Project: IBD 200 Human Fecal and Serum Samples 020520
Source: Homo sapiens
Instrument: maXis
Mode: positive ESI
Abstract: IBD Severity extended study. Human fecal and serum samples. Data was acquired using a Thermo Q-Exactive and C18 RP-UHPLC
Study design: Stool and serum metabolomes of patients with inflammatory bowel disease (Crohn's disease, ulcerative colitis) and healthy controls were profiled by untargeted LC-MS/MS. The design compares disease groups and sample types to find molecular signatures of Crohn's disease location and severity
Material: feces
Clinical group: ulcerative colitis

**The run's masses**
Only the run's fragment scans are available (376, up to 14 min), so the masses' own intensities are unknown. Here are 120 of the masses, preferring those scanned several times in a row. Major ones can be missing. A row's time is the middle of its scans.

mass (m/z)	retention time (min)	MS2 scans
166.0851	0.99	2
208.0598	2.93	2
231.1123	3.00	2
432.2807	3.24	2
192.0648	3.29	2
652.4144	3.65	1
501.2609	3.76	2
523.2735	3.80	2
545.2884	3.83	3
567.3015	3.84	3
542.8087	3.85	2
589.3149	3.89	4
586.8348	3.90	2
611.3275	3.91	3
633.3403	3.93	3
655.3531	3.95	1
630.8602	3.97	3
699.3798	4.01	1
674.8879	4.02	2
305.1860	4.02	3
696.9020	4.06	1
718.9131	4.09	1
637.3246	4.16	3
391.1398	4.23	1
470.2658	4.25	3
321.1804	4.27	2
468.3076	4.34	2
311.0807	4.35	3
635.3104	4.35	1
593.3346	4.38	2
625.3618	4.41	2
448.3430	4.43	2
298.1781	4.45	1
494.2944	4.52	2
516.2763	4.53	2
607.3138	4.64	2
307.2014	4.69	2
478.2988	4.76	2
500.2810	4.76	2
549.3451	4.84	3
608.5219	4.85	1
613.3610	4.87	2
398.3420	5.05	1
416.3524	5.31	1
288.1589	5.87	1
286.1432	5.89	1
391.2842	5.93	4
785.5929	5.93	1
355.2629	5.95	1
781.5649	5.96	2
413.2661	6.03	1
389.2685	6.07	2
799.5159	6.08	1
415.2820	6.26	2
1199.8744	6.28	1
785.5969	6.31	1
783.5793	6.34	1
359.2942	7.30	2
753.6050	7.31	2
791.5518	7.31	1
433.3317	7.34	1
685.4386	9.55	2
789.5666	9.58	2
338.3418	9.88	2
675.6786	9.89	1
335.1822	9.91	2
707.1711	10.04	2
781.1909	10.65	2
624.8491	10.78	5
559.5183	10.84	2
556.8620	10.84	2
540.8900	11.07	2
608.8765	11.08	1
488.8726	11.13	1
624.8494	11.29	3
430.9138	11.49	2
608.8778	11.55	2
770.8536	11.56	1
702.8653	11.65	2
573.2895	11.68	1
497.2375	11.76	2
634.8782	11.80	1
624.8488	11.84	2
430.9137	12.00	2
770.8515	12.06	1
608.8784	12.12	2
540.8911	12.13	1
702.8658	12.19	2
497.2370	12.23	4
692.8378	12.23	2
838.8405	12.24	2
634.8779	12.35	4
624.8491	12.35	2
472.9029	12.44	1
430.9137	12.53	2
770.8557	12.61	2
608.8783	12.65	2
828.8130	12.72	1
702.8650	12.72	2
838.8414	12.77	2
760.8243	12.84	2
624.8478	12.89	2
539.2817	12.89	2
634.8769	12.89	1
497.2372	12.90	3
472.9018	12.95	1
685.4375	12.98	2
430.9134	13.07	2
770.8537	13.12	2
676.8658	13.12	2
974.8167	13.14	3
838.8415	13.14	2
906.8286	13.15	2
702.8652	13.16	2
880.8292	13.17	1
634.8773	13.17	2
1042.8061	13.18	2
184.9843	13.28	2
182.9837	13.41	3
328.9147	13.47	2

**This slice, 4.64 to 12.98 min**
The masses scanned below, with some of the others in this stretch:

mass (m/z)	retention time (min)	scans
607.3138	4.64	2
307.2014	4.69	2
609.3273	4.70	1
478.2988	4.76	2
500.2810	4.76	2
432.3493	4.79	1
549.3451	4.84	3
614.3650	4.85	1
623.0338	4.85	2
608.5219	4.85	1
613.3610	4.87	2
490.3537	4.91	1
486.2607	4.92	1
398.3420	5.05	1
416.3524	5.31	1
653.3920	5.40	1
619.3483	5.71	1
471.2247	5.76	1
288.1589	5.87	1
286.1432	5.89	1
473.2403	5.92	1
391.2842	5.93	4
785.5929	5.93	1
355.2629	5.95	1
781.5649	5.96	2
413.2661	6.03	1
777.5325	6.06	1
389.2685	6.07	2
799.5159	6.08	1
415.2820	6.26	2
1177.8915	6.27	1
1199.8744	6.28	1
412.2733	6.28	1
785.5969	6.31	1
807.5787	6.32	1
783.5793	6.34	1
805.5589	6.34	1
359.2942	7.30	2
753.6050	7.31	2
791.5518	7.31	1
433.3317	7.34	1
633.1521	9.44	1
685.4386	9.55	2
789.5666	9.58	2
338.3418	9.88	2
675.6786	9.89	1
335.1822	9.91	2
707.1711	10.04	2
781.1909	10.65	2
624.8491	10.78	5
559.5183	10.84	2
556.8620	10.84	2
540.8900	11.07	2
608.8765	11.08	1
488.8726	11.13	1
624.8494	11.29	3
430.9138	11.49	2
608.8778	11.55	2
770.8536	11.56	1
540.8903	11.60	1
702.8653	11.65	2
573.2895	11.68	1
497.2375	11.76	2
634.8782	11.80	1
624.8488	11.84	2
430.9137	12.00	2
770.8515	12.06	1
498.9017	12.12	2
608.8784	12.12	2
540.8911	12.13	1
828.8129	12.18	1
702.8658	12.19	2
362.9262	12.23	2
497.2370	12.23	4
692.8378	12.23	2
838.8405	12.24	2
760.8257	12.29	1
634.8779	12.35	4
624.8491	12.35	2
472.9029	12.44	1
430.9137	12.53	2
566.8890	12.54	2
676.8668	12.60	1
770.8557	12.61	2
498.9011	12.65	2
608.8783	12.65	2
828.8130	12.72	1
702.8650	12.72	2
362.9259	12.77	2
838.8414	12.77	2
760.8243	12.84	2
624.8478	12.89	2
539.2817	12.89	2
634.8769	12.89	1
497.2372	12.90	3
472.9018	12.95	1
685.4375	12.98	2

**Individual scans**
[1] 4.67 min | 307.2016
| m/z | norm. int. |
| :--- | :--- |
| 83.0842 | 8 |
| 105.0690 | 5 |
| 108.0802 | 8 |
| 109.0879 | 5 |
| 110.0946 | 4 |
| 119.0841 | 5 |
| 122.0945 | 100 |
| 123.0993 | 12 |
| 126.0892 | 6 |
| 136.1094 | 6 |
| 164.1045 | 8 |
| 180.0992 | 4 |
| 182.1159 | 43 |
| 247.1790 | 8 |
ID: Tentative composition C17H27N2O3+.
Annotated peaks:
83.0842 C6H11+
105.0690 C8H9+
108.0802 C7H10N+
119.0841 C9H11+
122.0945 C8H12N+
126.0892 C7H12NO+
164.1045 C10H14NO+
182.1159 C10H16NO2+
247.1790 C15H23N2O+ (C2H4O2 lost)

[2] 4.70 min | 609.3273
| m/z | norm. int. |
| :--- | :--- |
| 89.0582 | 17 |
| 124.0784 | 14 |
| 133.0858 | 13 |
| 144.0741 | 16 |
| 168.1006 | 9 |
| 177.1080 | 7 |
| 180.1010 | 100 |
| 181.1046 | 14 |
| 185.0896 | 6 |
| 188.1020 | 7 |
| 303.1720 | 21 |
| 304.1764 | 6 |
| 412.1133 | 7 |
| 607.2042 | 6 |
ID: Tentative composition C33H45N4O7+. This scan alone may not settle the call.

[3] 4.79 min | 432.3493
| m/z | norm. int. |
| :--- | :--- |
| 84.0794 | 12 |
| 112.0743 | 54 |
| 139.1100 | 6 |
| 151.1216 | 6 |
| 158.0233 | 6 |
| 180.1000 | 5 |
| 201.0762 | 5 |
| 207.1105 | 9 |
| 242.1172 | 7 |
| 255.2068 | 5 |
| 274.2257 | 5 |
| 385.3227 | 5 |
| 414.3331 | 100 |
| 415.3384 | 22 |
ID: Tentatively CC1CNC2C(C)C3C(CC4C5CCC6CC(O)CCC6(C)C5CCC43C)OC2(O)C1 or a related isomer (C27H45NO3, [M+H]+).
Annotated peaks:
84.0794 C5H10N+
112.0743 C6H10NO+
139.1100 C9H15O+
180.1000 C10H14NO2+
255.2068 C19H27+
414.3331 C27H44NO2+ (H2O lost)
Candidates for C27H45NO3 [M+H]+, with the chance of each:
CC1CNC2C(C)C3C(CC4C5CCC6CC(O)CCC6(C)C5CCC43C)OC2(O)C1, p=0.35
CC1CNC2(CC1O)OC1CC3C4CCC5CC(O)CCC5(C)C4CCC3(C)C1C2C, p=0.06
Peimine, CC1CCC2N(C1)CC1C3CC4C(CC(O)C5CC(O)CCC54C)C3CCC1C2(C)O, p=0.03
not listed, p=0.56

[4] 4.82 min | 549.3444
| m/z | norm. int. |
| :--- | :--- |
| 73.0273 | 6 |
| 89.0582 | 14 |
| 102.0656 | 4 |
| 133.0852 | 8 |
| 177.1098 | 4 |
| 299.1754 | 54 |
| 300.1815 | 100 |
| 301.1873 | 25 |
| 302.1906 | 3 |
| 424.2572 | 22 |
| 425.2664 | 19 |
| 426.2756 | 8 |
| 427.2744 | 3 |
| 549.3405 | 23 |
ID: C32H45N4O4+; most likely C32H44N4O4 as [M+H]+. No structure assigned. This scan alone may not settle the call.
Annotated peaks:
73.0273 C3H5O2+
102.0656 C3H8N3O+
299.1754 C23H23+
300.1815 C18H24N2O2+•
424.2572 C30H34NO+
425.2664 C30H35NO+•
426.2756 C30H36NO+
549.3405 C32H45N4O4+ (precursor)

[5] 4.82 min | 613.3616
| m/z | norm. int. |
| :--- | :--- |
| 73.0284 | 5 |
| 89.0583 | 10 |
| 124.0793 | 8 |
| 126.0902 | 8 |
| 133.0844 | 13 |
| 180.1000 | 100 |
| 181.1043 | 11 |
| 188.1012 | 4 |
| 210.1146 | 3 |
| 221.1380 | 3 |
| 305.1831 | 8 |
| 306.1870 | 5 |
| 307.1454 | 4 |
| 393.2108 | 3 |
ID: Tentative composition C33H49N4O7+.
Annotated peaks:
73.0284 C3H5O2+
126.0902 C7H12NO+
180.1000 C10H14NO2+
188.1012 C7H14N3O3+
305.1831 C17H25N2O3+
306.1870 C14H28NO6+

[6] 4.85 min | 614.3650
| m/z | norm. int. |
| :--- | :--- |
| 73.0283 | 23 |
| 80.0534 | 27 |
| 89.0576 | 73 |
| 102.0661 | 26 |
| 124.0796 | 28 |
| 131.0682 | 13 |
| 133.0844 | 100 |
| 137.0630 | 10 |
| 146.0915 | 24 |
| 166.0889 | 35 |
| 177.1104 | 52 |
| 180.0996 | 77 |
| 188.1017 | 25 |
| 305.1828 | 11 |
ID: Tentative composition C33H49N4O7+. What was isolated is the M+1 isotope of that ion.

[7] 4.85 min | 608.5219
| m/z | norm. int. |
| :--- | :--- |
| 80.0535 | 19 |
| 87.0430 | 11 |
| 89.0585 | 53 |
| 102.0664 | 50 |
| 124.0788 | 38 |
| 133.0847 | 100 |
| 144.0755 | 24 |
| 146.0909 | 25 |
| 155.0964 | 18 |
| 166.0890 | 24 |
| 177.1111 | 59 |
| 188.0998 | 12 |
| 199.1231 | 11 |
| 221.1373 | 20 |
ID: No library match. No formula scored well. Fragments with one fitting formula: 146.0909 C5H12N3O2+, 133.0847 C6H13O3+, 89.0585 C4H9O2+, 87.0430 C4H7O2+.

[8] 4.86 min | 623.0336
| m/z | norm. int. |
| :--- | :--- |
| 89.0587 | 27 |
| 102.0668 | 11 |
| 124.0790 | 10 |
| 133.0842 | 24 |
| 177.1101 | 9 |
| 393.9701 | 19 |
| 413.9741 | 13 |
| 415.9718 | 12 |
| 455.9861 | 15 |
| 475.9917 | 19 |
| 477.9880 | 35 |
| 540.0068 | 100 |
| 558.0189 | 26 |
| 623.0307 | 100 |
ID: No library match. No formula scored well. Fragments with one fitting formula: 89.0587 C4H9O2+.

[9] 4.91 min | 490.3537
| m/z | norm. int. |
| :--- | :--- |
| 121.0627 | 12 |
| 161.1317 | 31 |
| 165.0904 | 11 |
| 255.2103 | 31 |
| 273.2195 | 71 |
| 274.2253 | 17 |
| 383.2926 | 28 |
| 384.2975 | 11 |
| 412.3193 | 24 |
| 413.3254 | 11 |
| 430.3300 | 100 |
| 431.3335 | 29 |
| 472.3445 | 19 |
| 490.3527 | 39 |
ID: Composition C29H48NO5+; not identified further. This scan alone may not settle the call.

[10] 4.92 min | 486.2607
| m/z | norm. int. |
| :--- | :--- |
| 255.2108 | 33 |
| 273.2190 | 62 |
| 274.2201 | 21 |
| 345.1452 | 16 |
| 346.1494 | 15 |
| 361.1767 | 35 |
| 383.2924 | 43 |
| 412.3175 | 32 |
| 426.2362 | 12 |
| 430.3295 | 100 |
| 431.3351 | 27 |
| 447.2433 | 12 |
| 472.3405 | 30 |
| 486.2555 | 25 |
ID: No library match. No formula scored well. Losses from the precursor: C2H4O2 to 426.2362.

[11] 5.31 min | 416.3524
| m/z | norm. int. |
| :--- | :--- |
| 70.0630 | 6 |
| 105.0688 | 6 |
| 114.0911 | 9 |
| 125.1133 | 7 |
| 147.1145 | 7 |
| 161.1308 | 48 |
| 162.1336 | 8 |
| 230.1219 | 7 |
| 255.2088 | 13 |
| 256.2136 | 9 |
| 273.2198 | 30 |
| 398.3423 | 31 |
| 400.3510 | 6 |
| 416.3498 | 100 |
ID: Composition C27H46NO2+; not identified further. This scan alone may not settle the call.

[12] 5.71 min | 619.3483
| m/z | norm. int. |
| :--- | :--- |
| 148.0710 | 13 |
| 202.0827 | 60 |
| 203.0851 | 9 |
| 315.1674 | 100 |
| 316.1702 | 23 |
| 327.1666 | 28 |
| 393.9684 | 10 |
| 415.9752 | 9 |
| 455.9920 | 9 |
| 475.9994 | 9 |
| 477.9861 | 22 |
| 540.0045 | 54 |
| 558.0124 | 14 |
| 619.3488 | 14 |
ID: [M+Na]+ of C33H48N4O6; best candidate, uncertain: Stercobilinogen, CCC1C(=O)NC(Cc2[nH]c(Cc3[nH]c(CC4NC(=O)C(C)C4CC)c(C)c3CCC(=O)O)c(CCC(=O)O)c2C)C1C.
Annotated peaks:
327.1666 C19H23N2O3+
Candidates for C33H48N4O6 [M+Na]+, with the chance of each:
Stercobilinogen, CCC1C(=O)NC(Cc2[nH]c(Cc3[nH]c(CC4NC(=O)C(C)C4CC)c(C)c3CCC(=O)O)c(CCC(=O)O)c2C)C1C, p=0.70
not listed, p=0.30

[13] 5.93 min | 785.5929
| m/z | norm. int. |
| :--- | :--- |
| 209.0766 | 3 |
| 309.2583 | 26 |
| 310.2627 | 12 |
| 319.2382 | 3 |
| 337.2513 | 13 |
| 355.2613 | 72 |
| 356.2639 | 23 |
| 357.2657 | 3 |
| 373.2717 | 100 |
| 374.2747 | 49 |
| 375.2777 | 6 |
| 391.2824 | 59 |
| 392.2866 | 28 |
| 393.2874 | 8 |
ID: Composition C48H81O8+; not identified further. This scan alone may not settle the call.

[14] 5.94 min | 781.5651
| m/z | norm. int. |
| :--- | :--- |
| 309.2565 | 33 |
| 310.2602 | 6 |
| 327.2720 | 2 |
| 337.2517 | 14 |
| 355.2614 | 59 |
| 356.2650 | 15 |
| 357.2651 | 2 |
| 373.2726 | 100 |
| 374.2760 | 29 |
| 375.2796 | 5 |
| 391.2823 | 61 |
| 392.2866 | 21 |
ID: Tentative composition C48H77O8+. This scan alone may not settle the call.

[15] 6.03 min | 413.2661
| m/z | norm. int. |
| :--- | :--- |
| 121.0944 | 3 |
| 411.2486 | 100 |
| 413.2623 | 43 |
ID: Tentative composition C24H38NaO4+. This scan alone may not settle the call.

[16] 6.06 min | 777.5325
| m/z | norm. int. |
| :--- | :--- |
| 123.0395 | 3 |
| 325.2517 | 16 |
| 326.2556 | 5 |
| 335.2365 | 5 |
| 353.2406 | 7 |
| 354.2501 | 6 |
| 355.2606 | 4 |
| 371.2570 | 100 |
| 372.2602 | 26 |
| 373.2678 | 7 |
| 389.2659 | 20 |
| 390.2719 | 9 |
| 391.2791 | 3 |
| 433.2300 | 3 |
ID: Composition C48H73O8+; not identified further.

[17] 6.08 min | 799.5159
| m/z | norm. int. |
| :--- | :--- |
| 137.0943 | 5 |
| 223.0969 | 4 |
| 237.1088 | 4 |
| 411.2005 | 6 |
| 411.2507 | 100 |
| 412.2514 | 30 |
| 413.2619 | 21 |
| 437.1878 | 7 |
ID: Tentative composition C48H72NaO8+. This scan alone may not settle the call.
Annotated peaks:
137.0943 C9H13O+
411.2507 C26H35O4+
413.2619 C24H38NaO4+
437.1878 C24H30NaO6+

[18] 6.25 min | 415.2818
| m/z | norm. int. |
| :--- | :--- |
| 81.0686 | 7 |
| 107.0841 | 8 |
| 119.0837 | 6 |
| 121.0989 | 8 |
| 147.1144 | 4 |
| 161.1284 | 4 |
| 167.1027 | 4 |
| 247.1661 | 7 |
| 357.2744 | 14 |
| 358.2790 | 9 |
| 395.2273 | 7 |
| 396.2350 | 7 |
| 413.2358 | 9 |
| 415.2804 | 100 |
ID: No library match. No formula scored well. Fragments with one fitting formula: 119.0837 C9H11+, 107.0841 C8H11+, 81.0686 C6H9+.

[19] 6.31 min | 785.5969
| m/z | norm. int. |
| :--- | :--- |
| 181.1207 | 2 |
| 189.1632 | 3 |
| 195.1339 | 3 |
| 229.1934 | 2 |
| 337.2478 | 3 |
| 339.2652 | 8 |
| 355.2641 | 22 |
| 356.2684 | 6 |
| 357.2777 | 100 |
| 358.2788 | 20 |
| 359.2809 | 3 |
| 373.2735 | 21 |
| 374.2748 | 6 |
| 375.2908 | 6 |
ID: Composition C48H81O8+; not identified further. This scan alone may not settle the call.

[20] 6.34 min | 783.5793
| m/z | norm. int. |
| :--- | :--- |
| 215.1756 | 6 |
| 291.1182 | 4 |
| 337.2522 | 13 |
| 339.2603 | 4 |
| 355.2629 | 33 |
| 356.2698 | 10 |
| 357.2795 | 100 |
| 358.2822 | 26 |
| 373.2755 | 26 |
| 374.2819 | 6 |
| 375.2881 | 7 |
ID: Tentative composition C48H79O8+. This scan alone may not settle the call.

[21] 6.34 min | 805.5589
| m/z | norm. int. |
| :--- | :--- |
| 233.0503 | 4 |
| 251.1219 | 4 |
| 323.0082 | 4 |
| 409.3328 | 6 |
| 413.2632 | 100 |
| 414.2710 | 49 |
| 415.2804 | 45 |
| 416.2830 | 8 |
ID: Tentative composition C48H78NaO8+. This ion alone may not settle the call.
Annotated peaks:
251.1219 C12H20NaO4+
415.2804 C26H39O4+

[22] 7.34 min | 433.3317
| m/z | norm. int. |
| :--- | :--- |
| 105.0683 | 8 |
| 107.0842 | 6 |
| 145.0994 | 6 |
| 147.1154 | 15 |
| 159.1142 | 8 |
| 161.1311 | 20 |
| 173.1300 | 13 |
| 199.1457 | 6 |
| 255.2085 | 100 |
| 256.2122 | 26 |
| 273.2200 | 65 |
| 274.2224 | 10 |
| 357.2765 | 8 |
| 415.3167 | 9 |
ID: Tentatively Barbourgenin, CC1C2C(CC3C4CCC5CC(O)CCC5(C)C4CCC32C)OC12CCC(CO)CO2 or a related isomer (C27H44O4, [M+H]+).
Annotated peaks:
105.0683 C8H9+
107.0842 C8H11+
145.0994 C11H13+
147.1154 C11H15+
159.1142 C12H15+
161.1311 C12H17+
173.1300 C13H17+
199.1457 C15H19+
255.2085 C19H27+
357.2765 C24H37O2+ (C3H8O2 lost)
415.3167 C27H43O3+ (H2O lost)

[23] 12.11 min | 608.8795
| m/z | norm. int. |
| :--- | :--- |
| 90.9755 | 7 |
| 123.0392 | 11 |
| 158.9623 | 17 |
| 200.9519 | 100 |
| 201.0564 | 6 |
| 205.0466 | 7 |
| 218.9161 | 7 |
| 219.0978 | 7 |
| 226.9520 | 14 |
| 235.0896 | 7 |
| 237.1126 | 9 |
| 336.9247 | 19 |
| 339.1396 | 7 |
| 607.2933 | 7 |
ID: Reads as inorganic or metal-containing ion. This scan alone may not settle the call.

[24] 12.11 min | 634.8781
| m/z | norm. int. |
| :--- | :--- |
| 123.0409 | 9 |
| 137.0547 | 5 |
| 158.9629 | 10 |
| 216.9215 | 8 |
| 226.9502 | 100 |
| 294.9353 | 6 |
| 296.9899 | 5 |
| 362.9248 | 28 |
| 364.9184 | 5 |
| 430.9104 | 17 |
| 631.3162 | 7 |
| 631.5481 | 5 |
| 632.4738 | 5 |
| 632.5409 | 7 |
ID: Reads as salt cluster ion. This scan alone may not settle the call.

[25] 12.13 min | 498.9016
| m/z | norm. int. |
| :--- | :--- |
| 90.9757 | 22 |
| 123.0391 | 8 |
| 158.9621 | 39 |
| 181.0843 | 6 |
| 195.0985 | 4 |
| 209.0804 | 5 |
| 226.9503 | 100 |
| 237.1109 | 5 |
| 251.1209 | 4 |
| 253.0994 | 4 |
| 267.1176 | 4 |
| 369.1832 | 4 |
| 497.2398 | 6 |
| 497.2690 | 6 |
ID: Reads as salt cluster ion.

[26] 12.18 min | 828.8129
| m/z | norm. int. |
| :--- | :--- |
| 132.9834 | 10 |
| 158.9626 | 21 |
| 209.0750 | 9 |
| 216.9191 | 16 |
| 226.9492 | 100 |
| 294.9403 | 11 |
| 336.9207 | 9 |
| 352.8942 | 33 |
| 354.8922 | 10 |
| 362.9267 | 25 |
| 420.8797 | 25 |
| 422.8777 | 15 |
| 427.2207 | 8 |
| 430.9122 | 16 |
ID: Probably not a sample metabolite as such: salt cluster ion, C11H11O22ClNa13+.

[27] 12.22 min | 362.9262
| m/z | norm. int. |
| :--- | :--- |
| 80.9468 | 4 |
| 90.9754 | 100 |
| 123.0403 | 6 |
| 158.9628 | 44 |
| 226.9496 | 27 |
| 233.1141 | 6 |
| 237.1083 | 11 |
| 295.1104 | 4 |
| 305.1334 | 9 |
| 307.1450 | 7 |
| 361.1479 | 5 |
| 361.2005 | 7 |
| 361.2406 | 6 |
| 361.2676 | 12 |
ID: Reads as salt cluster ion.

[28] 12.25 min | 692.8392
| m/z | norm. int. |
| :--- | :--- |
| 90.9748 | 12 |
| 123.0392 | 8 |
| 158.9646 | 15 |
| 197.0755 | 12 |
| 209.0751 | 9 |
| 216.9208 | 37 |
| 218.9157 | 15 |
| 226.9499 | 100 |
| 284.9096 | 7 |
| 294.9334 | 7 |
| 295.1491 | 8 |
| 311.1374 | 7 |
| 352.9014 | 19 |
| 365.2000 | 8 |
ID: Reads as inorganic or metal-containing ion.

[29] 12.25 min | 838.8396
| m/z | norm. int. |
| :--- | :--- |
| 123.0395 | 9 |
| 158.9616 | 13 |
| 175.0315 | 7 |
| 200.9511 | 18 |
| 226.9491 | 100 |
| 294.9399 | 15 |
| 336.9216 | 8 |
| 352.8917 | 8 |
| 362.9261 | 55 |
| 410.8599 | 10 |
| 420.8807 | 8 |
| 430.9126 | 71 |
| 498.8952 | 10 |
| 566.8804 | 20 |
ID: Reads as salt cluster ion.

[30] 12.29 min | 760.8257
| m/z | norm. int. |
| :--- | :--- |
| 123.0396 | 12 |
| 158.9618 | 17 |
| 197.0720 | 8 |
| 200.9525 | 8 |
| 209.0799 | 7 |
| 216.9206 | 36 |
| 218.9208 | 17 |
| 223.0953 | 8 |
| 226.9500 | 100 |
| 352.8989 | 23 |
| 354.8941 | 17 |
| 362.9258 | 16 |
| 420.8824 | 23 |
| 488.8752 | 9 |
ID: Probably not a sample metabolite as such: salt cluster ion, C10H10O20ClNa12+.

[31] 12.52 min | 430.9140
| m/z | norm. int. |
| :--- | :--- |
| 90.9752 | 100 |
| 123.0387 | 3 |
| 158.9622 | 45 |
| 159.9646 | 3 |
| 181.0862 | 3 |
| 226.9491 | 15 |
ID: Reads as salt cluster ion.

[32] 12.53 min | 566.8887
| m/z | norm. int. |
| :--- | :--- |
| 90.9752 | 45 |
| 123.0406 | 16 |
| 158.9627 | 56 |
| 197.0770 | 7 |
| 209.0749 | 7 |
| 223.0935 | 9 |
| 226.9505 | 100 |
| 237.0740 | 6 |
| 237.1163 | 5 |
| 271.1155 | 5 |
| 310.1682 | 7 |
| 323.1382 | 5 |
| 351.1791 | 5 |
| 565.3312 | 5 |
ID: Reads as salt cluster ion.

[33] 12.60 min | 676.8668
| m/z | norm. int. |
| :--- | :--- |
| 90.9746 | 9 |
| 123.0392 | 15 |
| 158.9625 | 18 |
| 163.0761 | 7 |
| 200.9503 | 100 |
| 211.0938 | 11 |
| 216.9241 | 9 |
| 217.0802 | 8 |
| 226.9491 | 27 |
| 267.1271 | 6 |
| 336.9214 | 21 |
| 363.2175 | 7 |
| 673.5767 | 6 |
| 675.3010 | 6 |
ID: Reads as inorganic or metal-containing ion.

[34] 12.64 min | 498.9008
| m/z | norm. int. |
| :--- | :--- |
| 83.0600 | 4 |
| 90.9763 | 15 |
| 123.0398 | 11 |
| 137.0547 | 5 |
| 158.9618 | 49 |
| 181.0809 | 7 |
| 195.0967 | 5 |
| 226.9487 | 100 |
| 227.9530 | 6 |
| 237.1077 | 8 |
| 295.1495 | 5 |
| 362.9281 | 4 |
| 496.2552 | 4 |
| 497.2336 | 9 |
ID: Reads as salt cluster ion.

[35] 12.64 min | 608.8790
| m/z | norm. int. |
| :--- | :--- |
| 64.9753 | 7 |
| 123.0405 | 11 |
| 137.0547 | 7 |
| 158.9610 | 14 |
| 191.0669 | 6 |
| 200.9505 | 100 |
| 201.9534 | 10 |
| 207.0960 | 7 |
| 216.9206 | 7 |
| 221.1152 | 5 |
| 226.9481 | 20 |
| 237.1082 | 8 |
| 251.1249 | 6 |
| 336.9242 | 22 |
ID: Reads as inorganic or metal-containing ion.

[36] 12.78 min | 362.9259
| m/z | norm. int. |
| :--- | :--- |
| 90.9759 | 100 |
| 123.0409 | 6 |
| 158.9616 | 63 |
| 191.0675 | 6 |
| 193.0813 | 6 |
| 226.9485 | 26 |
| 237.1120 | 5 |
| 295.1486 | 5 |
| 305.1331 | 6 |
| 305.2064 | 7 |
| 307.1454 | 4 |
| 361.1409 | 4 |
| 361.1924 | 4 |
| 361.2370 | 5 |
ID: Reads as salt cluster ion.

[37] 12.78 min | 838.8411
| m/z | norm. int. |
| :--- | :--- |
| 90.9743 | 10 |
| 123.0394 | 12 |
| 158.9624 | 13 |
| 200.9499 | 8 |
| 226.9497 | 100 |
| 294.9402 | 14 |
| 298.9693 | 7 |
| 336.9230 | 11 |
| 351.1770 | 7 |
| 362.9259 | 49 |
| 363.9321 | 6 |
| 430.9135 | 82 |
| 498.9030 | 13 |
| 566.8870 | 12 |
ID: Reads as salt cluster ion.

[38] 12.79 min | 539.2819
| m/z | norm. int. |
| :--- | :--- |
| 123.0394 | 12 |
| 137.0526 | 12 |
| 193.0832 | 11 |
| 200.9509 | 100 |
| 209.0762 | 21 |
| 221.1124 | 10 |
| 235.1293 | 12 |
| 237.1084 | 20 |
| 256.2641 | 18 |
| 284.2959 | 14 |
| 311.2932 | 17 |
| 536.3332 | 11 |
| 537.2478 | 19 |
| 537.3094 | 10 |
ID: Tentative composition C26H44NaO10+. Much of the strong signal is not assigned to this ion.

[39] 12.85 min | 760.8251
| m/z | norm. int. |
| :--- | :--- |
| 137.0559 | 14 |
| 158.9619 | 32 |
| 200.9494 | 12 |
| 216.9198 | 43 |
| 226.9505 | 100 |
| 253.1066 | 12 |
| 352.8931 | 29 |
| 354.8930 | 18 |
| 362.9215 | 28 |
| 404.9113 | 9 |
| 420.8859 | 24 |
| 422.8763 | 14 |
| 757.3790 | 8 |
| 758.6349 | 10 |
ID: Probably not a sample metabolite as such: salt cluster ion, C10H10O20ClNa12+.

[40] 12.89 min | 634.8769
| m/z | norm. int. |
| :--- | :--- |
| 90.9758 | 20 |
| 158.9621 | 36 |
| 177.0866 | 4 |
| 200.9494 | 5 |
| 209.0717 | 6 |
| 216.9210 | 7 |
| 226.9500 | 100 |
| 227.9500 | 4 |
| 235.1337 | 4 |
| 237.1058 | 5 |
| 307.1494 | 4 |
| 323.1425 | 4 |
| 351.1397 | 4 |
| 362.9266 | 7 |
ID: Reads as salt cluster ion.

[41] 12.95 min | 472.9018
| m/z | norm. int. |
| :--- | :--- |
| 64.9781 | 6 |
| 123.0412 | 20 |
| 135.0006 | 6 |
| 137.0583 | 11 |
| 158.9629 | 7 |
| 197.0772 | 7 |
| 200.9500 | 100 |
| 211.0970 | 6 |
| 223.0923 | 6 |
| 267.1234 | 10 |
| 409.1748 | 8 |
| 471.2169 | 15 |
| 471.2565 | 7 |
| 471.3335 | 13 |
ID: Reads as inorganic or metal-containing ion. This scan alone may not settle the call.

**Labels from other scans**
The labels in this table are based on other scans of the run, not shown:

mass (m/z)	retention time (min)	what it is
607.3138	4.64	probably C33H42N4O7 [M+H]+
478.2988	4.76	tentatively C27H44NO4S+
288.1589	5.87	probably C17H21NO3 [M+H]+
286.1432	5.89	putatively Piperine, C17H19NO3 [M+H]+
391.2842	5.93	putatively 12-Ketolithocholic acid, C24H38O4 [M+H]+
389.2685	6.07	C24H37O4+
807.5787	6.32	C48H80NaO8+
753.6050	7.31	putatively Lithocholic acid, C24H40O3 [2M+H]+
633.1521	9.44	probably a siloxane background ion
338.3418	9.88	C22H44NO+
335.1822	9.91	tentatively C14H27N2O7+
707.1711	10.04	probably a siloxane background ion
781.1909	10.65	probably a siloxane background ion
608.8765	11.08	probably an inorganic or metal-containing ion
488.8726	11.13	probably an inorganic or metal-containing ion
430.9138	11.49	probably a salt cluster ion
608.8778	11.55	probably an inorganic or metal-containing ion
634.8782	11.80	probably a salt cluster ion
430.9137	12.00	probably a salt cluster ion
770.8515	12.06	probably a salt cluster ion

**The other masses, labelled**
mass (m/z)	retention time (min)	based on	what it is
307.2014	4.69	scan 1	tentatively C17H27N2O3+
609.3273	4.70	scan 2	tentatively C33H45N4O7+
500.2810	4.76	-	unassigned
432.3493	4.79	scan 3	tentatively CC1CNC2C(C)C3C(CC4C5CCC6CC(O)CCC6(C)C5CCC43C)OC2(O)C1 or an isomer, C27H45NO3 [M+H]+
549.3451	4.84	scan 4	probably C32H44N4O4 [M+H]+
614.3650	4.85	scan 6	perhaps an isotope peak of C33H49N4O7+
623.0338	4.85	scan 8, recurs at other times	unassigned (perhaps background, or a peak's tail)
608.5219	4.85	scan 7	unassigned
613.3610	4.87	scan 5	tentatively C33H49N4O7+
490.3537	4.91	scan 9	probably C29H48NO5+
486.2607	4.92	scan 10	unassigned
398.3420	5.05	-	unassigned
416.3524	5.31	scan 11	probably C27H46NO2+
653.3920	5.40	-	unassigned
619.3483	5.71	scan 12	tentatively Stercobilinogen, C33H48N4O6 [M+Na]+
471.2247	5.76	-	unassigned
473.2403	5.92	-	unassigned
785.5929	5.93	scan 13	probably C48H81O8+
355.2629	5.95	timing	probably [M+H-2H2O]+ of the molecule that gives 391.2842 (putatively 12-Ketolithocholic acid)
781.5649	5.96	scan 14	tentatively C48H77O8+
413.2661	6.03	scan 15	tentatively C24H38NaO4+
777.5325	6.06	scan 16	probably C48H73O8+
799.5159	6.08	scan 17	tentatively C48H72NaO8+
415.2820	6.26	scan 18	unassigned
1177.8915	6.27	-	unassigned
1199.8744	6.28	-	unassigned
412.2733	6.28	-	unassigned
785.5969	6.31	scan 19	probably C48H81O8+
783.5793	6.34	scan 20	tentatively C48H79O8+
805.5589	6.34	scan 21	tentatively C48H78NaO8+
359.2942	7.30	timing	probably [M+H-H2O]+ of the molecule that gives 753.6050 (putatively Lithocholic acid)
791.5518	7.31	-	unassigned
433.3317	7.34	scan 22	tentatively Barbourgenin or an isomer, C27H44O4 [M+H]+
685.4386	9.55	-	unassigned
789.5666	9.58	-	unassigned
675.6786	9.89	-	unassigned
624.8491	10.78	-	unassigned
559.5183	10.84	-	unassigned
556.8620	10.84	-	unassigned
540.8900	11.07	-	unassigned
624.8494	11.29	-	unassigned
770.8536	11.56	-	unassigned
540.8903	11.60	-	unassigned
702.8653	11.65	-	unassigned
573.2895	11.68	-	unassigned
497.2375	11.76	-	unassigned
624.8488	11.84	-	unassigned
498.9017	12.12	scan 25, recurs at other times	probably a salt cluster ion (perhaps background, or a peak's tail)
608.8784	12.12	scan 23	probably an inorganic or metal-containing ion
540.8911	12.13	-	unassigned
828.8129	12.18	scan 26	probably a salt cluster ion
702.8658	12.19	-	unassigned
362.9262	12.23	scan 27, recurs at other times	probably a salt cluster ion (perhaps background, or a peak's tail)
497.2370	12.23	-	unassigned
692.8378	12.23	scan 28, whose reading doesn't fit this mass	unassigned
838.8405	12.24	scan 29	probably a salt cluster ion
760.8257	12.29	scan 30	probably a salt cluster ion
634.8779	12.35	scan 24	probably a salt cluster ion
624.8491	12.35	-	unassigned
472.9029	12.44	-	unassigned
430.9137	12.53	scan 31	probably a salt cluster ion
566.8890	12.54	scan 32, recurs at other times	probably a salt cluster ion (perhaps background, or a peak's tail)
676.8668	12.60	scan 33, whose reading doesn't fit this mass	unassigned
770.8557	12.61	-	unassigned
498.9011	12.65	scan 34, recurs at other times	probably a salt cluster ion (perhaps background, or a peak's tail)
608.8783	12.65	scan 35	probably an inorganic or metal-containing ion
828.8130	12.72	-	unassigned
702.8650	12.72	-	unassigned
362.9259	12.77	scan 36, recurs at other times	probably a salt cluster ion (perhaps background, or a peak's tail)
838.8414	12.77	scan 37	probably a salt cluster ion
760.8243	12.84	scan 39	probably a salt cluster ion
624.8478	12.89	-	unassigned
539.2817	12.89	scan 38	tentatively C26H44NaO10+ (the spectrum may be mixed)
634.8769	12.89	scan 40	probably a salt cluster ion
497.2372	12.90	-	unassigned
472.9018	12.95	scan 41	probably an inorganic or metal-containing ion
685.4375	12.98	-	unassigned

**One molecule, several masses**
- At 5.93 min, 2 masses probably come from one molecule, putatively 12-Ketolithocholic acid (C24H38O4): 391.2842 [M+H]+ and 355.2629 [M+H-2H2O]+.
- At 7.31 min, 2 masses probably come from one molecule, putatively Lithocholic acid (C24H40O3): 753.6050 [2M+H]+ and 359.2942 [M+H-H2O]+.